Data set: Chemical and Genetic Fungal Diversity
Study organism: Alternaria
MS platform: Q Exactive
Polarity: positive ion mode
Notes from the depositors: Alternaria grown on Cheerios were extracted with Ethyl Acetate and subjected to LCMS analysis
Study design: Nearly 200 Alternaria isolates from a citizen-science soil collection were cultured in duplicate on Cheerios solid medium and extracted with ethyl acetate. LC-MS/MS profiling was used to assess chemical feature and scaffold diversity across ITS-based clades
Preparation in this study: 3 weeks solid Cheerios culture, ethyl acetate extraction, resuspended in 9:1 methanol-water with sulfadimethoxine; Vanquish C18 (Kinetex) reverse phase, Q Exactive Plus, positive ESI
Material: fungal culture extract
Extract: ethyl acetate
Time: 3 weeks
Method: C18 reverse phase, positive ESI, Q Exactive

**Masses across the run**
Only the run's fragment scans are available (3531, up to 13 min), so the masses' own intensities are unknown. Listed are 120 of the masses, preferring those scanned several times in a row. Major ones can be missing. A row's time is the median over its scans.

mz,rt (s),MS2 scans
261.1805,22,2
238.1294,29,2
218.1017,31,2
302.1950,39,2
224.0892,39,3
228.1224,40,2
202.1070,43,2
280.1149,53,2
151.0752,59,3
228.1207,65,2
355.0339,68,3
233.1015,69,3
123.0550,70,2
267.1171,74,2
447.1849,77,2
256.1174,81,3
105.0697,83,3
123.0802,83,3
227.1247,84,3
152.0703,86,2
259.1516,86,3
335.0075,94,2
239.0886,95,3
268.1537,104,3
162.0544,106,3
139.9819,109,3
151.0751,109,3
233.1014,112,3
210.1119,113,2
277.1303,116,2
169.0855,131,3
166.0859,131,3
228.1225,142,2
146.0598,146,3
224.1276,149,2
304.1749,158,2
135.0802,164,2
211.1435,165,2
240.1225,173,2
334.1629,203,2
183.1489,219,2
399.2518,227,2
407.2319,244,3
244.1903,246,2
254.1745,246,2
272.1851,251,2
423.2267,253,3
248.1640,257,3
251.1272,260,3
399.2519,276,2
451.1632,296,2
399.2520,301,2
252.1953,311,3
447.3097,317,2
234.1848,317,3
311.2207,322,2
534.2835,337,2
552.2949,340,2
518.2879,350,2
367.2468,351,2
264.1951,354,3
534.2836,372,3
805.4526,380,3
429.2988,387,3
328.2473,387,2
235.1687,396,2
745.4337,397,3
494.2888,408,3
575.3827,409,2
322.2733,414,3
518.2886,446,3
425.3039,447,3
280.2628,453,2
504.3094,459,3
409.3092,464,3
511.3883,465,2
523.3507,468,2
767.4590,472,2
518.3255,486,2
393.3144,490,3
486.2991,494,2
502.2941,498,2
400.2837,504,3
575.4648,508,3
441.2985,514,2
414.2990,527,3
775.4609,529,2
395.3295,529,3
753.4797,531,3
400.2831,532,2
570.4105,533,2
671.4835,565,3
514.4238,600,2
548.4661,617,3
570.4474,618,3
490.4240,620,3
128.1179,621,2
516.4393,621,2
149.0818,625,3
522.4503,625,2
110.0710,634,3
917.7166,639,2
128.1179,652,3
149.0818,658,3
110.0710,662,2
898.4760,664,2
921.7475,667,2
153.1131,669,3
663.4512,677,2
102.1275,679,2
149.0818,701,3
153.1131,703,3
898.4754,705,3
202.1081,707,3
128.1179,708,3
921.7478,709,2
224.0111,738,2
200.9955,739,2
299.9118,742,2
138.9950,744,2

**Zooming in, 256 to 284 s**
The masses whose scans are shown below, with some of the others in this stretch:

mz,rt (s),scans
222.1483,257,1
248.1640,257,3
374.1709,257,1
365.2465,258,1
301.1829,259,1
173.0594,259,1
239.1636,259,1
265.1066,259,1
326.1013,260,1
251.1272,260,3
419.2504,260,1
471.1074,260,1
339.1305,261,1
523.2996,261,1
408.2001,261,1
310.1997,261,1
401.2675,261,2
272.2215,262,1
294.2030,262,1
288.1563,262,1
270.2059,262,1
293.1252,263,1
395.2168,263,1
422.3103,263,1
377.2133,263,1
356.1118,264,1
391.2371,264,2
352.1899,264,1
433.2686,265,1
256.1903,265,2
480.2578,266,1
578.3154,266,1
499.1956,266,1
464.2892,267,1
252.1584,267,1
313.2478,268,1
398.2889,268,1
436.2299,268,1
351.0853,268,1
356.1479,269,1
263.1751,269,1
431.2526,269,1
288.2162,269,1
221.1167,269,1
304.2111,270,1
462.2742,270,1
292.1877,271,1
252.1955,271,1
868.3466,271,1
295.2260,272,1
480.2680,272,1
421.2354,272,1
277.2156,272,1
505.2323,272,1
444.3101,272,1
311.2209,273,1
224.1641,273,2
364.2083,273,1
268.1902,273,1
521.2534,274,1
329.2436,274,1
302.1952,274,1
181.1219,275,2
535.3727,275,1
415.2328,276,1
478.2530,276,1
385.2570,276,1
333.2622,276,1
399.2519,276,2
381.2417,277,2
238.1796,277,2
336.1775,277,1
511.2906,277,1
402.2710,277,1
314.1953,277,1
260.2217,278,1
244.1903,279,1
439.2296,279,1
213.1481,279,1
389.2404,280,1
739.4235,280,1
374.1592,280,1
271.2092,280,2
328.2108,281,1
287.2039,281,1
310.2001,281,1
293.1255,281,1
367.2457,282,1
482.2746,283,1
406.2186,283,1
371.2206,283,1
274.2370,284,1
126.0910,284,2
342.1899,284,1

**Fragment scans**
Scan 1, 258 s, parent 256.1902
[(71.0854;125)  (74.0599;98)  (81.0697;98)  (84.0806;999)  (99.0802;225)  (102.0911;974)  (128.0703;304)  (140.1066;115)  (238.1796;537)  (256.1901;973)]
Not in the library, but it fragments like 1-[2-(hydroxymethyl)pyrrolidin-1-yl]-2-methyldec-8-ene-1,3-dione (CC=CCCCCC(=O)C(C)C(=O)N1CCCC1CO) offset by -26.0157 = -C2H2. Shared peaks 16, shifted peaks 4. That gives C14H25NO3 ([M+H]+). Likely change: C2H2 fewer. The scaffold is a hypothesis.
Peak assignments: 256.1901 = precursor; 238.1796 = C14H24NO2+ (loss of H2O); 140.1066 = C8H14NO+; 128.0703 = C6H10NO2+; 102.0911 = C5H12NO+; 99.0802 = C6H11O+; 84.0806 = C5H10N+; 81.0697 = C6H9+; 74.0599 = C3H8NO+; 71.0854 = C5H11+

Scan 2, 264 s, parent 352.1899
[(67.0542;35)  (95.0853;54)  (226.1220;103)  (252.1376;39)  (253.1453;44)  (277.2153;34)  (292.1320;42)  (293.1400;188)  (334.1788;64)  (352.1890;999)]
Ion formula probably C22H26NO3+. Confidence 0.76.
Peak assignments: 352.1890 = precursor; 334.1788 = C22H24NO2+ (loss of H2O); 293.1400 = C19H19NO2+•; 292.1320 = C19H18NO2+ (loss of C3H8O); 253.1453 = C17H19NO+•; 252.1376 = C17H18NO+; 226.1220 = C15H16NO+; 95.0853 = C7H11+; 67.0542 = C5H7+

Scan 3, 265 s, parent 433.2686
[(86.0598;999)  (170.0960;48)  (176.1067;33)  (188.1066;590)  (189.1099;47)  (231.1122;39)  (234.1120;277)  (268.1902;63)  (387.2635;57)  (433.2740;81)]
Ion formula C24H37N2O5+; adduct and structure open. Confidence 0.99.
Peak assignments: 387.2635 = C23H35N2O3+ (loss of CH2O2); 268.1902 = C15H26NO3+; 234.1120 = C13H16NO3+; 188.1066 = C12H14NO+; 170.0960 = C12H12N+; 86.0598 = C4H8NO+

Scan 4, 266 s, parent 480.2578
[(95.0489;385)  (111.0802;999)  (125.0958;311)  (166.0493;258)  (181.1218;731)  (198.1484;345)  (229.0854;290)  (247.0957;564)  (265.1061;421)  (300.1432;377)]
Ion formula C25H38NO8+; adduct and structure open. Confidence 0.98.
Peak assignments: 300.1432 = C14H22NO6+; 265.1061 = C14H17O5+; 247.0957 = C14H15O4+; 229.0854 = C14H13O3+; 198.1484 = C11H20NO2+; 181.1218 = C11H17O2+; 166.0493 = C8H8NO3+; 125.0958 = C8H13O+; 111.0802 = C7H11O+; 95.0489 = C6H7O+

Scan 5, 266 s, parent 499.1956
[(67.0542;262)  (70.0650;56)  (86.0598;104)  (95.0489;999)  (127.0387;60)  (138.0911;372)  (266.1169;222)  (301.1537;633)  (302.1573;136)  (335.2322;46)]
Ion formula probably C28H27N4O5+. Confidence 0.75.
Peak assignments: 301.1537 = C17H21N2O3+; 266.1169 = C17H16NO2+; 138.0911 = C8H12NO+; 127.0387 = C6H7O3+; 95.0489 = C6H7O+; 86.0598 = C4H8NO+; 70.0650 = C4H8N+; 67.0542 = C5H7+

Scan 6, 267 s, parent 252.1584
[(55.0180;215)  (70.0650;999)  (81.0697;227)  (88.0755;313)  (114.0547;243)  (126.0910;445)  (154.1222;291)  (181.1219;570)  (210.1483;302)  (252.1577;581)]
Ion formula C14H22NO3+; adduct and structure open. Confidence 0.95.
Peak assignments: 252.1577 = precursor; 210.1483 = C12H20NO2+ (loss of C2H2O); 181.1219 = C11H17O2+ (loss of C3H5NO); 154.1222 = C9H16NO+ (loss of C5H6O2); 126.0910 = C7H12NO+; 114.0547 = C5H8NO2+; 88.0755 = C4H10NO+; 81.0697 = C6H9+; 70.0650 = C4H8N+; 55.0180 = C3H3O+

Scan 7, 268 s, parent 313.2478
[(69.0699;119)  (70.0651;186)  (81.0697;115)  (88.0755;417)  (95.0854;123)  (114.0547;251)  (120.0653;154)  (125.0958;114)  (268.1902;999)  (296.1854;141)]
Ion formula probably C17H33N2O3+. Confidence 0.59.
Peak assignments: 268.1902 = C15H26NO3+ (loss of C2H7N); 125.0958 = C8H13O+; 120.0653 = C4H10NO3+; 114.0547 = C5H8NO2+; 95.0854 = C7H11+; 88.0755 = C4H10NO+; 81.0697 = C6H9+; 70.0651 = C4H8N+; 69.0699 = C5H9+

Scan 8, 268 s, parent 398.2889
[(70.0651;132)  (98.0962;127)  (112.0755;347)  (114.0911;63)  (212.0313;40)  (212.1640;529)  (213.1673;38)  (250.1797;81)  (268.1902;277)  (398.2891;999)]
Likely formula C22H39NO5 ([M+H]+, ion C22H40NO5+). Confidence 0.72.
Peak assignments: 398.2891 = precursor; 268.1902 = C15H26NO3+; 250.1797 = C15H24NO2+; 212.1640 = C12H22NO2+; 114.0911 = C6H12NO+; 112.0755 = C6H10NO+; 98.0962 = C6H12N+; 70.0651 = C4H8N+

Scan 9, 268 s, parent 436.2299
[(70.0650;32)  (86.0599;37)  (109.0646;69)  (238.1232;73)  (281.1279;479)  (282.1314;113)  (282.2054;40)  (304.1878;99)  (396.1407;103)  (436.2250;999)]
Mass differences fit C5H8O4 to 304.1878. Fragments with one fitting formula: 109.0646 C7H9O+, 86.0599 C4H8NO+, 70.0650 C4H8N+.

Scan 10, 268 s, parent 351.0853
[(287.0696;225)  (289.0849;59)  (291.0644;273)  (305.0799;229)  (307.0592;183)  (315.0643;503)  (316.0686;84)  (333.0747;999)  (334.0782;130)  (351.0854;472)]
Ion formula C20H15O6+; adduct and structure open. Confidence 1.00.
Peak assignments: 351.0854 = precursor; 333.0747 = C20H13O5+ (loss of H2O); 315.0643 = C20H11O4+ (loss of 2 H2O); 307.0592 = C18H11O5+ (loss of C2H4O); 305.0799 = C19H13O4+ (loss of CH2O2); 291.0644 = C18H11O4+ (loss of C2H4O2); 289.0849 = C19H13O3+ (loss of CH2O3); 287.0696 = C19H11O3+ (loss of CH2O2 + H2O)

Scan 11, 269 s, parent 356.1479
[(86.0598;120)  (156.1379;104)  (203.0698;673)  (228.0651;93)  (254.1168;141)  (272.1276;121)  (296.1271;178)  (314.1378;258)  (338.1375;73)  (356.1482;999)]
Ion formula probably C20H22NO5+. Confidence 0.63.
Peak assignments: 356.1482 = precursor; 338.1375 = C20H20NO4+ (loss of H2O); 314.1378 = C18H20NO4+ (loss of C2H2O); 296.1271 = C18H18NO3+ (loss of C2H4O2); 272.1276 = C16H18NO3+ (loss of C4H4O2); 254.1168 = C16H16NO2+; 228.0651 = C13H10NO3+; 203.0698 = C12H11O3+; 86.0598 = C4H8NO+

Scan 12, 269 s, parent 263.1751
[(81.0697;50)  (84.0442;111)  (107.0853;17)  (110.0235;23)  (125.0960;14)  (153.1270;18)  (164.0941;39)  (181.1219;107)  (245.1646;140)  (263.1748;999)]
Ion formula probably C15H23N2O2+. Confidence 0.85.
Peak assignments: 263.1748 = precursor; 245.1646 = C15H21N2O+ (loss of H2O); 181.1219 = C11H17O2+ (loss of C4H6N2); 164.0941 = C9H12N2O+•; 153.1270 = C10H17O+; 125.0960 = C8H13O+; 110.0235 = C5H4NO2+; 107.0853 = C8H11+; 84.0442 = C4H6NO+; 81.0697 = C6H9+

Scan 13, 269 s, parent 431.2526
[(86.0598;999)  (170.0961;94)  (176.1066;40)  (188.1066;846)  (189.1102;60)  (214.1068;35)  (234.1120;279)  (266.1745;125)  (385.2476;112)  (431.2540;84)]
Likely formula C24H34N2O5 ([M+H]+, ion C24H35N2O5+). Confidence 0.81. Class: Carboxylic acids and derivatives.
Peak assignments: 431.2540 = precursor; 385.2476 = C23H33N2O3+ (loss of CH2O2); 266.1745 = C15H24NO3+; 234.1120 = C13H16NO3+; 188.1066 = C12H14NO+; 170.0961 = C12H12N+; 86.0598 = C4H8NO+

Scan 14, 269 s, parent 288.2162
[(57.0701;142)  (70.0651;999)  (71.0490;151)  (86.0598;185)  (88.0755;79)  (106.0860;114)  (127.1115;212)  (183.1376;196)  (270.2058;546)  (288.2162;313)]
Ion formula C15H30NO4+; adduct and structure open. Confidence 1.00.
Peak assignments: 288.2162 = precursor; 270.2058 = C15H28NO3+ (loss of H2O); 183.1376 = C11H19O2+; 127.1115 = C8H15O+; 106.0860 = C4H12NO2+; 88.0755 = C4H10NO+; 86.0598 = C4H8NO+; 71.0490 = C4H7O+; 70.0651 = C4H8N+; 57.0701 = C4H9+

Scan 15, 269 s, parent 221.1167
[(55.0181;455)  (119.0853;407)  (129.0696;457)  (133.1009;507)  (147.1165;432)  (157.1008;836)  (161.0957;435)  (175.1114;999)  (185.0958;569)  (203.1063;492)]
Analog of Damsin (C=C1C(=O)OC2C1CCC(C)C1CCC(=O)C12C); mass difference -28.0313, -C2H4. (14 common, 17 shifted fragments) So [M+H]+ of C13H16O3. The scaffold is a hypothesis.
Peak assignments: 203.1063 = C13H15O2+ (loss of H2O); 185.0958 = C13H13O+ (loss of 2 H2O); 175.1114 = C12H15O+ (loss of CH2O2); 161.0957 = C11H13O+ (loss of C2H4O2); 157.1008 = C12H13+ (loss of CH2O2 + H2O); 147.1165 = C11H15+ (loss of C2H2O3); 133.1009 = C10H13+ (loss of C3H4O3); 129.0696 = C10H9+ (loss of C3H8O3); 119.0853 = C9H11+

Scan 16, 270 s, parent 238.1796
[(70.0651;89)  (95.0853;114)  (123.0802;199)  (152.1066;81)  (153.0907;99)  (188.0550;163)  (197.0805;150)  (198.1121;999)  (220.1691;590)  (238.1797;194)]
Ion formula probably C14H24NO2+. This spectrum alone may not be enough to confirm it. Some main peaks are unassigned, so the spectrum may be mixed.

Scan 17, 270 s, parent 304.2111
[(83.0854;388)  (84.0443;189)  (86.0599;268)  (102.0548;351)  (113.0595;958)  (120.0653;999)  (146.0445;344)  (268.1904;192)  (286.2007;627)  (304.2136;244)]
Likely formula C15H29NO5 ([M+H]+, ion C15H30NO5+). Confidence 0.98. Class: Carboxylic acids and derivatives.
Peak assignments: 304.2136 = precursor; 286.2007 = C15H28NO4+ (loss of H2O); 268.1904 = C15H26NO3+ (loss of 2 H2O); 146.0445 = C5H8NO4+; 120.0653 = C4H10NO3+; 113.0595 = C6H9O2+; 102.0548 = C4H8NO2+; 86.0599 = C4H8NO+; 84.0443 = C4H6NO+; 83.0854 = C6H11+

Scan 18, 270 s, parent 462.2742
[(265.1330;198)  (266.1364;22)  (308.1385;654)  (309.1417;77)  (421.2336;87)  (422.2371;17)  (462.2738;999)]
Candidate ion formulas, none certain: C28H36N3O3+ 0.77. If right, neutral C28H35N3O3, [M+H]+. Under C28H36N3O3+: assigned ions: 308.1385 C18H18N3O2+, 265.1330 C17H17N2O+.

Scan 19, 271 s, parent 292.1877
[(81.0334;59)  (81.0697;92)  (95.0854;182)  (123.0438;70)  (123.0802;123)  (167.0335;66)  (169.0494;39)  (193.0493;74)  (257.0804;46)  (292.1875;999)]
Fragments with one fitting formula: 123.0802 C8H11O+, 95.0854 C7H11+, 81.0697 C6H9+, 81.0334 C5H5O+.

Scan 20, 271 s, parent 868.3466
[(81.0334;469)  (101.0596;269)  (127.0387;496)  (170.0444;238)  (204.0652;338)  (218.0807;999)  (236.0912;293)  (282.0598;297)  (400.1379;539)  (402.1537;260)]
Fragments with one fitting formula: 170.0444 C7H8NO4+, 127.0387 C6H7O3+, 101.0596 C5H9O2+, 81.0334 C5H5O+.

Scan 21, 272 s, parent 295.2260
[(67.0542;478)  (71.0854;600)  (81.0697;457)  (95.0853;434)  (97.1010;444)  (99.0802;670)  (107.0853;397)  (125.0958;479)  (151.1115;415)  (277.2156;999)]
Mass differences fit H2O to 277.2156. Fragments with one fitting formula: 151.1115 C10H15O+, 125.0958 C8H13O+, 107.0853 C8H11+, 99.0802 C6H11O+, 97.1010 C7H13+, 95.0853 C7H11+, 81.0697 C6H9+, 71.0854 C5H11+, 67.0542 C5H7+.

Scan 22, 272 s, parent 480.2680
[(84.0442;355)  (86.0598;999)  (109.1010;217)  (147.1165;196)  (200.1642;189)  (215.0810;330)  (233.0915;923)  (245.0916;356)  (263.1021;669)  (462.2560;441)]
Fragments with one fitting formula: 147.1165 C11H15+, 109.1010 C8H13+, 86.0598 C4H8NO+, 84.0442 C4H6NO+. Commonly read as 84.0442 (glutamate or glutamine fragment), though other structures fit. Candidate ion formulas, none certain: C24H38N3O7+ 0.27.

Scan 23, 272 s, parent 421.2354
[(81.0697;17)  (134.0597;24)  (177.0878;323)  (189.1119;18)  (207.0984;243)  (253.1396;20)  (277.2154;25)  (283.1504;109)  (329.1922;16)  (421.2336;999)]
Likely formula C25H34O4 ([M+Na]+, ion C25H34NaO4+). This ion alone may not settle the call. Confidence 0.75.
Peak assignments: 421.2336 = precursor; 277.2154 = C18H29O2+; 253.1396 = C12H22NaO4+; 207.0984 = C10H16NaO3+; 189.1119 = C9H17O4+; 177.0878 = C9H14NaO2+; 81.0697 = C6H9+

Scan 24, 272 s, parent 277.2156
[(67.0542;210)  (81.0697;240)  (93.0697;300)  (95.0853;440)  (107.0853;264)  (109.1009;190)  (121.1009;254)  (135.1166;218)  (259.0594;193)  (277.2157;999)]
Fragments with one fitting formula: 135.1166 C10H15+, 121.1009 C9H13+, 109.1009 C8H13+, 107.0853 C8H11+, 95.0853 C7H11+, 93.0697 C7H9+, 81.0697 C6H9+, 67.0542 C5H7+.

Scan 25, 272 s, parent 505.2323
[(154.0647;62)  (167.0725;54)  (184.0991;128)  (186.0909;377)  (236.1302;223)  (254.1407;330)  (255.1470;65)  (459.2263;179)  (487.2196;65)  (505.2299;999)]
Likely formula C29H32N2O6 ([M+H]+, ion C29H33N2O6+). Confidence 0.78.
Peak assignments: 505.2299 = precursor; 459.2263 = C28H31N2O4+ (loss of CH2O2); 254.1407 = C16H18N2O+•; 236.1302 = C16H16N2+•; 186.0909 = C12H12NO+; 184.0991 = C12H12N2+•; 167.0725 = C12H9N+•; 154.0647 = C11H8N+

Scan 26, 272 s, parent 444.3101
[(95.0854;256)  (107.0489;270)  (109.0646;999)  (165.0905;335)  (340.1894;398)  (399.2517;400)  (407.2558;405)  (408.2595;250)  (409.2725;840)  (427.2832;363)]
Ion formula probably C27H42NO4+. This ion alone may not settle the call. Confidence 0.66.
Peak assignments: 427.2832 = C27H39O4+ (loss of NH3); 409.2725 = C27H37O3+ (loss of H2O + NH3); 399.2517 = C25H35O4+ (loss of C2H7N); 165.0905 = C10H13O2+; 109.0646 = C7H9O+; 107.0489 = C7H7O+; 95.0854 = C7H11+

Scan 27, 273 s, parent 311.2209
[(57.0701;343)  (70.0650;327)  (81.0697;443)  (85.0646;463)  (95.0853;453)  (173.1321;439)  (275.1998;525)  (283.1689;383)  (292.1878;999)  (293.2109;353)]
Mass differences fit H2O to 293.2109, 2 H2O to 275.1998. Fragments with one fitting formula: 95.0853 C7H11+, 85.0646 C5H9O+, 81.0697 C6H9+, 70.0650 C4H8N+, 57.0701 C4H9+. Commonly read as 70.0650 (proline immonium), though other structures fit.

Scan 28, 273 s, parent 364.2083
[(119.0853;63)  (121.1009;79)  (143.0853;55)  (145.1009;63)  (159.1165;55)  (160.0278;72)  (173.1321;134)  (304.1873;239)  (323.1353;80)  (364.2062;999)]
Mass differences fit C2H4O2 to 304.1873. Fragments with one fitting formula: 173.1321 C13H17+, 159.1165 C12H15+, 145.1009 C11H13+, 143.0853 C11H11+, 121.1009 C9H13+, 119.0853 C9H11+.

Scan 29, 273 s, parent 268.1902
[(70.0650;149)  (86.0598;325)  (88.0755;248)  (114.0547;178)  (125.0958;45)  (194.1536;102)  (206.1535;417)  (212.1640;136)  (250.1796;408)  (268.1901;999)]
Ion formula C15H26NO3+; adduct and structure open. Confidence 1.00.
Peak assignments: 268.1901 = precursor; 250.1796 = C15H24NO2+ (loss of H2O); 212.1640 = C12H22NO2+ (loss of C3H4O); 206.1535 = C13H20NO+ (loss of C2H6O2); 194.1536 = C12H20NO+ (loss of C3H6O2); 125.0958 = C8H13O+; 114.0547 = C5H8NO2+; 88.0755 = C4H10NO+; 86.0598 = C4H8NO+; 70.0650 = C4H8N+

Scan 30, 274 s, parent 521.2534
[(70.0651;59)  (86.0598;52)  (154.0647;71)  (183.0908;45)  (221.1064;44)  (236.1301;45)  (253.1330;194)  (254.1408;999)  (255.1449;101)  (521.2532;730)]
Fragments with one fitting formula: 86.0598 C4H8NO+, 70.0651 C4H8N+. Candidate ion formulas, none certain: C32H33N4O3+ 0.35.

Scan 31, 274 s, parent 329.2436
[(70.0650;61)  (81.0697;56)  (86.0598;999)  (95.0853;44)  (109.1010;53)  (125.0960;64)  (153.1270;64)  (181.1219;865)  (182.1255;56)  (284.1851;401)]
Mass differences fit C2H7N to 284.1851. Fragments with one fitting formula: 153.1270 C10H17O+, 125.0960 C8H13O+, 109.1010 C8H13+, 86.0598 C4H8NO+, 81.0697 C6H9+, 70.0650 C4H8N+. Candidate ion formulas, none certain: C17H33N2O4+ 0.17.

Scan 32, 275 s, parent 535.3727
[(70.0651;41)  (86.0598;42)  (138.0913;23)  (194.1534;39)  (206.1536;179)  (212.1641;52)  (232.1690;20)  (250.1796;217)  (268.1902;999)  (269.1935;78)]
Ion formula C30H51N2O6+; adduct and structure open. Confidence 0.91.
Peak assignments: 268.1902 = C15H26NO3+; 250.1796 = C15H24NO2+; 212.1641 = C12H22NO2+; 206.1536 = C13H20NO+; 86.0598 = C4H8NO+; 70.0651 = C4H8N+

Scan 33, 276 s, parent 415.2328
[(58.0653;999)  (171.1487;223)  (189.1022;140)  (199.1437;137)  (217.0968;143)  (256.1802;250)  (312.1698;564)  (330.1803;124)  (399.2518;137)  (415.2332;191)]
C22H30N4O4, [M+H]+: Tentoxin or an isomer (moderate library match). CC(C)CC1NC(=O)C(C)N(C)C(=O)CNC(=O)C(=Cc2ccccc2)N(C)C1=O.
Peak assignments: 415.2332 = precursor; 330.1803 = C18H24N3O3+ (loss of C4H7NO); 312.1698 = C18H22N3O2+; 256.1802 = C16H22N3+; 217.0968 = C12H13N2O2+; 199.1437 = C10H19N2O2+; 189.1022 = C11H13N2O+; 171.1487 = C9H19N2O+; 58.0653 = C3H8N+

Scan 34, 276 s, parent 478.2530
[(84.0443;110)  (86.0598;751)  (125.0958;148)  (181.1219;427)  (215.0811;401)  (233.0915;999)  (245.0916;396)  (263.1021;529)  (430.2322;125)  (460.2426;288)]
Likely formula C24H35N3O7 ([M+H]+, ion C24H36N3O7+). Confidence 0.76.
Peak assignments: 460.2426 = C24H34N3O6+ (loss of H2O); 430.2322 = C23H32N3O5+ (loss of CH4O2); 263.1021 = C13H15N2O4+; 245.0916 = C13H13N2O3+; 233.0915 = C12H13N2O3+; 215.0811 = C12H11N2O2+; 181.1219 = C11H17O2+; 125.0958 = C8H13O+; 86.0598 = C4H8NO+; 84.0443 = C4H6NO+

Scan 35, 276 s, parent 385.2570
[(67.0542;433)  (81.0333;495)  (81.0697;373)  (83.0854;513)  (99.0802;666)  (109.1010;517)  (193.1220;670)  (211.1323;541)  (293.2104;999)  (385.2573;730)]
Ion formula C21H37O6+; adduct and structure open. Confidence 0.98.
Peak assignments: 385.2573 = precursor; 293.2104 = C18H29O3+ (loss of C3H8O3); 211.1323 = C12H19O3+; 193.1220 = C12H17O2+; 109.1010 = C8H13+; 99.0802 = C6H11O+; 83.0854 = C6H11+; 81.0697 = C6H9+; 81.0333 = C5H5O+; 67.0542 = C5H7+

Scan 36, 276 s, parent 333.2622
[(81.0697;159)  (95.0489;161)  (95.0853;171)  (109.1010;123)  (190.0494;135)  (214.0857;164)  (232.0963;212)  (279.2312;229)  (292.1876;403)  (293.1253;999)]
Ion formula probably C18H37O5+. This scan alone may not settle the call. Some main peaks are unassigned, so the spectrum may be mixed.

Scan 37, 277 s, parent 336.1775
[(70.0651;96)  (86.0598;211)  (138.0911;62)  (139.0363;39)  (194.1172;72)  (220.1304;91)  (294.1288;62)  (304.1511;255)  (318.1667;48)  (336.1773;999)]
Ion formula probably C16H27NNaO5+. This ion alone may not settle the call. Confidence 0.78.
Peak assignments: 336.1773 = precursor; 318.1667 = C16H25NNaO4+ (loss of H2O); 304.1511 = C15H23NNaO4+ (loss of CH4O); 220.1304 = C11H19NNaO2+; 194.1172 = C11H16NO2+; 139.0363 = C5H8NaO3+; 138.0911 = C8H12NO+; 86.0598 = C4H8NO+; 70.0651 = C4H8N+

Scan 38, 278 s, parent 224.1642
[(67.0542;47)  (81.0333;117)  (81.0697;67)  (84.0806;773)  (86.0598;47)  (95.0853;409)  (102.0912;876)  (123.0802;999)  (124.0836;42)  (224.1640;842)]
Ion formula C13H22NO2+; adduct and structure open. Confidence 1.00.
Peak assignments: 224.1640 = precursor; 123.0802 = C8H11O+; 102.0912 = C5H12NO+; 95.0853 = C7H11+; 86.0598 = C4H8NO+; 84.0806 = C5H10N+; 81.0697 = C6H9+; 81.0333 = C5H5O+; 67.0542 = C5H7+

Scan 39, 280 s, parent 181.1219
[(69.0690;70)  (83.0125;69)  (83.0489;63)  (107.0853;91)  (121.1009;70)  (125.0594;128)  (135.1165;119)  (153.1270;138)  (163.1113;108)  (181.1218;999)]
Mass differences fit H2O to 163.1113, CO to 153.1270, CH2O2 to 135.1165, C4H8 to 125.0594. Fragments with one fitting formula: 163.1113 C11H15O+, 153.1270 C10H17O+, 135.1165 C10H15+, 125.0594 C7H9O2+, 121.1009 C9H13+, 107.0853 C8H11+, 83.0489 C5H7O+, 83.0125 C4H3O2+.

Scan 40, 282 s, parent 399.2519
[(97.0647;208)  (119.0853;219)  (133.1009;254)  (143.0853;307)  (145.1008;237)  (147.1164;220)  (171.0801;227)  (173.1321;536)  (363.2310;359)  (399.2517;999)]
Comes out with scan 23, and together they fit one molecule, C25H34O4, as [M+Na]+ there and [M+H]+ here. Going by this scan only: Mass differences fit 2 H2O to 363.2310. Fragments with one fitting formula: 173.1321 C13H17+, 147.1164 C11H15+, 145.1008 C11H13+, 143.0853 C11H11+, 133.1009 C10H13+, 119.0853 C9H11+, 97.0647 C6H9O+.

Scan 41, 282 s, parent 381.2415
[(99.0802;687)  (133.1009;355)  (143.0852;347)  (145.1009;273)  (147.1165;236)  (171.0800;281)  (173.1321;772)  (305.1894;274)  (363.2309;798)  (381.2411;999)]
Ion formula C25H33O3+; adduct and structure open. Confidence 0.94.
Peak assignments: 381.2411 = precursor; 363.2309 = C25H31O2+ (loss of H2O); 305.1894 = C22H25O+ (loss of C3H8O2); 173.1321 = C13H17+; 171.0800 = C12H11O+; 147.1165 = C11H15+; 145.1009 = C11H13+; 143.0852 = C11H11+; 133.1009 = C10H13+; 99.0802 = C6H11O+

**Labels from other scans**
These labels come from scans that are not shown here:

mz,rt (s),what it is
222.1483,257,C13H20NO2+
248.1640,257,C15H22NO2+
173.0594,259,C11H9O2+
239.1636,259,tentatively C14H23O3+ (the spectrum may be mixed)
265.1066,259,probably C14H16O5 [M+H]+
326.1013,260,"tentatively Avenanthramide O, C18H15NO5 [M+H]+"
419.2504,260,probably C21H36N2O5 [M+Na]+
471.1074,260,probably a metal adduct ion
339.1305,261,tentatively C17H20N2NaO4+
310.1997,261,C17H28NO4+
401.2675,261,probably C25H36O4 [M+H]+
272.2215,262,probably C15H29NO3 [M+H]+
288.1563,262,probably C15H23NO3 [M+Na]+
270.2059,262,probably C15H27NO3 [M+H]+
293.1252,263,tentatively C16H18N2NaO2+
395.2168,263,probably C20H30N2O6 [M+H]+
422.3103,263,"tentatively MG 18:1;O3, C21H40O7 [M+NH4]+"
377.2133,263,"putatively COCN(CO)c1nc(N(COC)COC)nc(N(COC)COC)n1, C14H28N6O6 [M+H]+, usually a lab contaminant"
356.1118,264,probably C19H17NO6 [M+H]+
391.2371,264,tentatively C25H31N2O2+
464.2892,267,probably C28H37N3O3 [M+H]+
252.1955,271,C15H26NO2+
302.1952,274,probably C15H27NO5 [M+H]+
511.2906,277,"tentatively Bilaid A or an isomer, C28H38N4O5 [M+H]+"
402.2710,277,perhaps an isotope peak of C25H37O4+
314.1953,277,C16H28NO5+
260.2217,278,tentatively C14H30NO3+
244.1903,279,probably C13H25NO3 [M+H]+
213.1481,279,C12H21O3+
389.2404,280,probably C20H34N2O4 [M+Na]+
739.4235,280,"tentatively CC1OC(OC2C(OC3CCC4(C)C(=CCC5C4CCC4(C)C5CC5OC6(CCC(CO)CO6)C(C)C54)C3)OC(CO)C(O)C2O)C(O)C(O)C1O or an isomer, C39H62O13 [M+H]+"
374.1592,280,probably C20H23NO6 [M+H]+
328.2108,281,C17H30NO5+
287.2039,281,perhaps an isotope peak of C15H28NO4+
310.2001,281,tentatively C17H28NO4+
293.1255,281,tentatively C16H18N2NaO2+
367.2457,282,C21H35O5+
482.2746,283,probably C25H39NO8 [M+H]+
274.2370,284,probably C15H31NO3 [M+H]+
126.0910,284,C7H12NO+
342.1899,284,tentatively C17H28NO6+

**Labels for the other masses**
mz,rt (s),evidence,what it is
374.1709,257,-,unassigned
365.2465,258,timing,probably [M+H-2H2O]+ of the molecule that gives 401.2675 (C25H36O4)
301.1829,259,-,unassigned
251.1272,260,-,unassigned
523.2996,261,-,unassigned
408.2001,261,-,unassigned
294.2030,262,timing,probably [M+Na]+ of the molecule that gives 272.2215 (C15H29NO3)
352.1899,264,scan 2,tentatively C22H26NO3+
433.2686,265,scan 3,C24H37N2O5+
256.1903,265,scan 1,probably C14H25NO3 [M+H]+
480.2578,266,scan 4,C25H38NO8+
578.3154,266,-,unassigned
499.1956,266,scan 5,tentatively C28H27N4O5+
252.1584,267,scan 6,C14H22NO3+
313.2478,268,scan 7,tentatively C17H33N2O3+
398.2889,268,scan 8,probably C22H39NO5 [M+H]+
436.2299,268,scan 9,unassigned
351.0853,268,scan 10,C20H15O6+
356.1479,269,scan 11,tentatively C20H22NO5+
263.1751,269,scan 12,tentatively C15H23N2O2+
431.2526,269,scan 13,probably C24H34N2O5 [M+H]+
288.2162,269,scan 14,C15H30NO4+
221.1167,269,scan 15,probably C13H16O3 [M+H]+
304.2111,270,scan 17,probably C15H29NO5 [M+H]+
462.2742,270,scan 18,unassigned
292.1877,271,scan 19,unassigned
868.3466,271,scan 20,unassigned
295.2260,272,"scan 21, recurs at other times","unassigned (perhaps background, or a peak's tail)"
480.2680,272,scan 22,unassigned
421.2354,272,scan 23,probably C25H34O4 [M+Na]+
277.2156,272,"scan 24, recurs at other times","unassigned (perhaps background, or a peak's tail)"
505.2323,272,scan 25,probably C29H32N2O6 [M+H]+
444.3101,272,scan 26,tentatively C27H42NO4+
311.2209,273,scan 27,unassigned
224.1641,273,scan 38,C13H22NO2+
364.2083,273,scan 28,unassigned
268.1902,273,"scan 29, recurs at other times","C15H26NO3+ (perhaps background, or a peak's tail)"
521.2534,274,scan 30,unassigned
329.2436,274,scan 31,unassigned
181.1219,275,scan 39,unassigned
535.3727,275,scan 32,C30H51N2O6+
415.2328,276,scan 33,"tentatively Tentoxin or an isomer, C22H30N4O4 [M+H]+"
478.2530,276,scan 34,probably C24H35N3O7 [M+H]+
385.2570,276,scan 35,C21H37O6+
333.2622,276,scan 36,tentatively C18H37O5+ (the spectrum may be mixed)
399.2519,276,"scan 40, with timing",probably [M+H]+ of the molecule that gives 421.2354 (C25H34O4)
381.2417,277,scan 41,C25H33O3+
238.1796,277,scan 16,tentatively C14H24NO2+ (the spectrum may be mixed)
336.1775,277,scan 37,tentatively C16H27NNaO5+
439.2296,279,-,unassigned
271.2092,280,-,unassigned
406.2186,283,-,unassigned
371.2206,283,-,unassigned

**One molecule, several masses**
- At 261 s, 2 masses probably come from one molecule, C25H36O4: 401.2675 [M+H]+ and 365.2465 [M+H-2H2O]+.
- At 262 s, 2 masses probably come from one molecule, C15H29NO3: 272.2215 [M+H]+ and 294.2030 [M+Na]+.
- At 272 s, 2 masses probably come from one molecule, C25H34O4: 421.2354 [M+Na]+ and 399.2519 [M+H]+.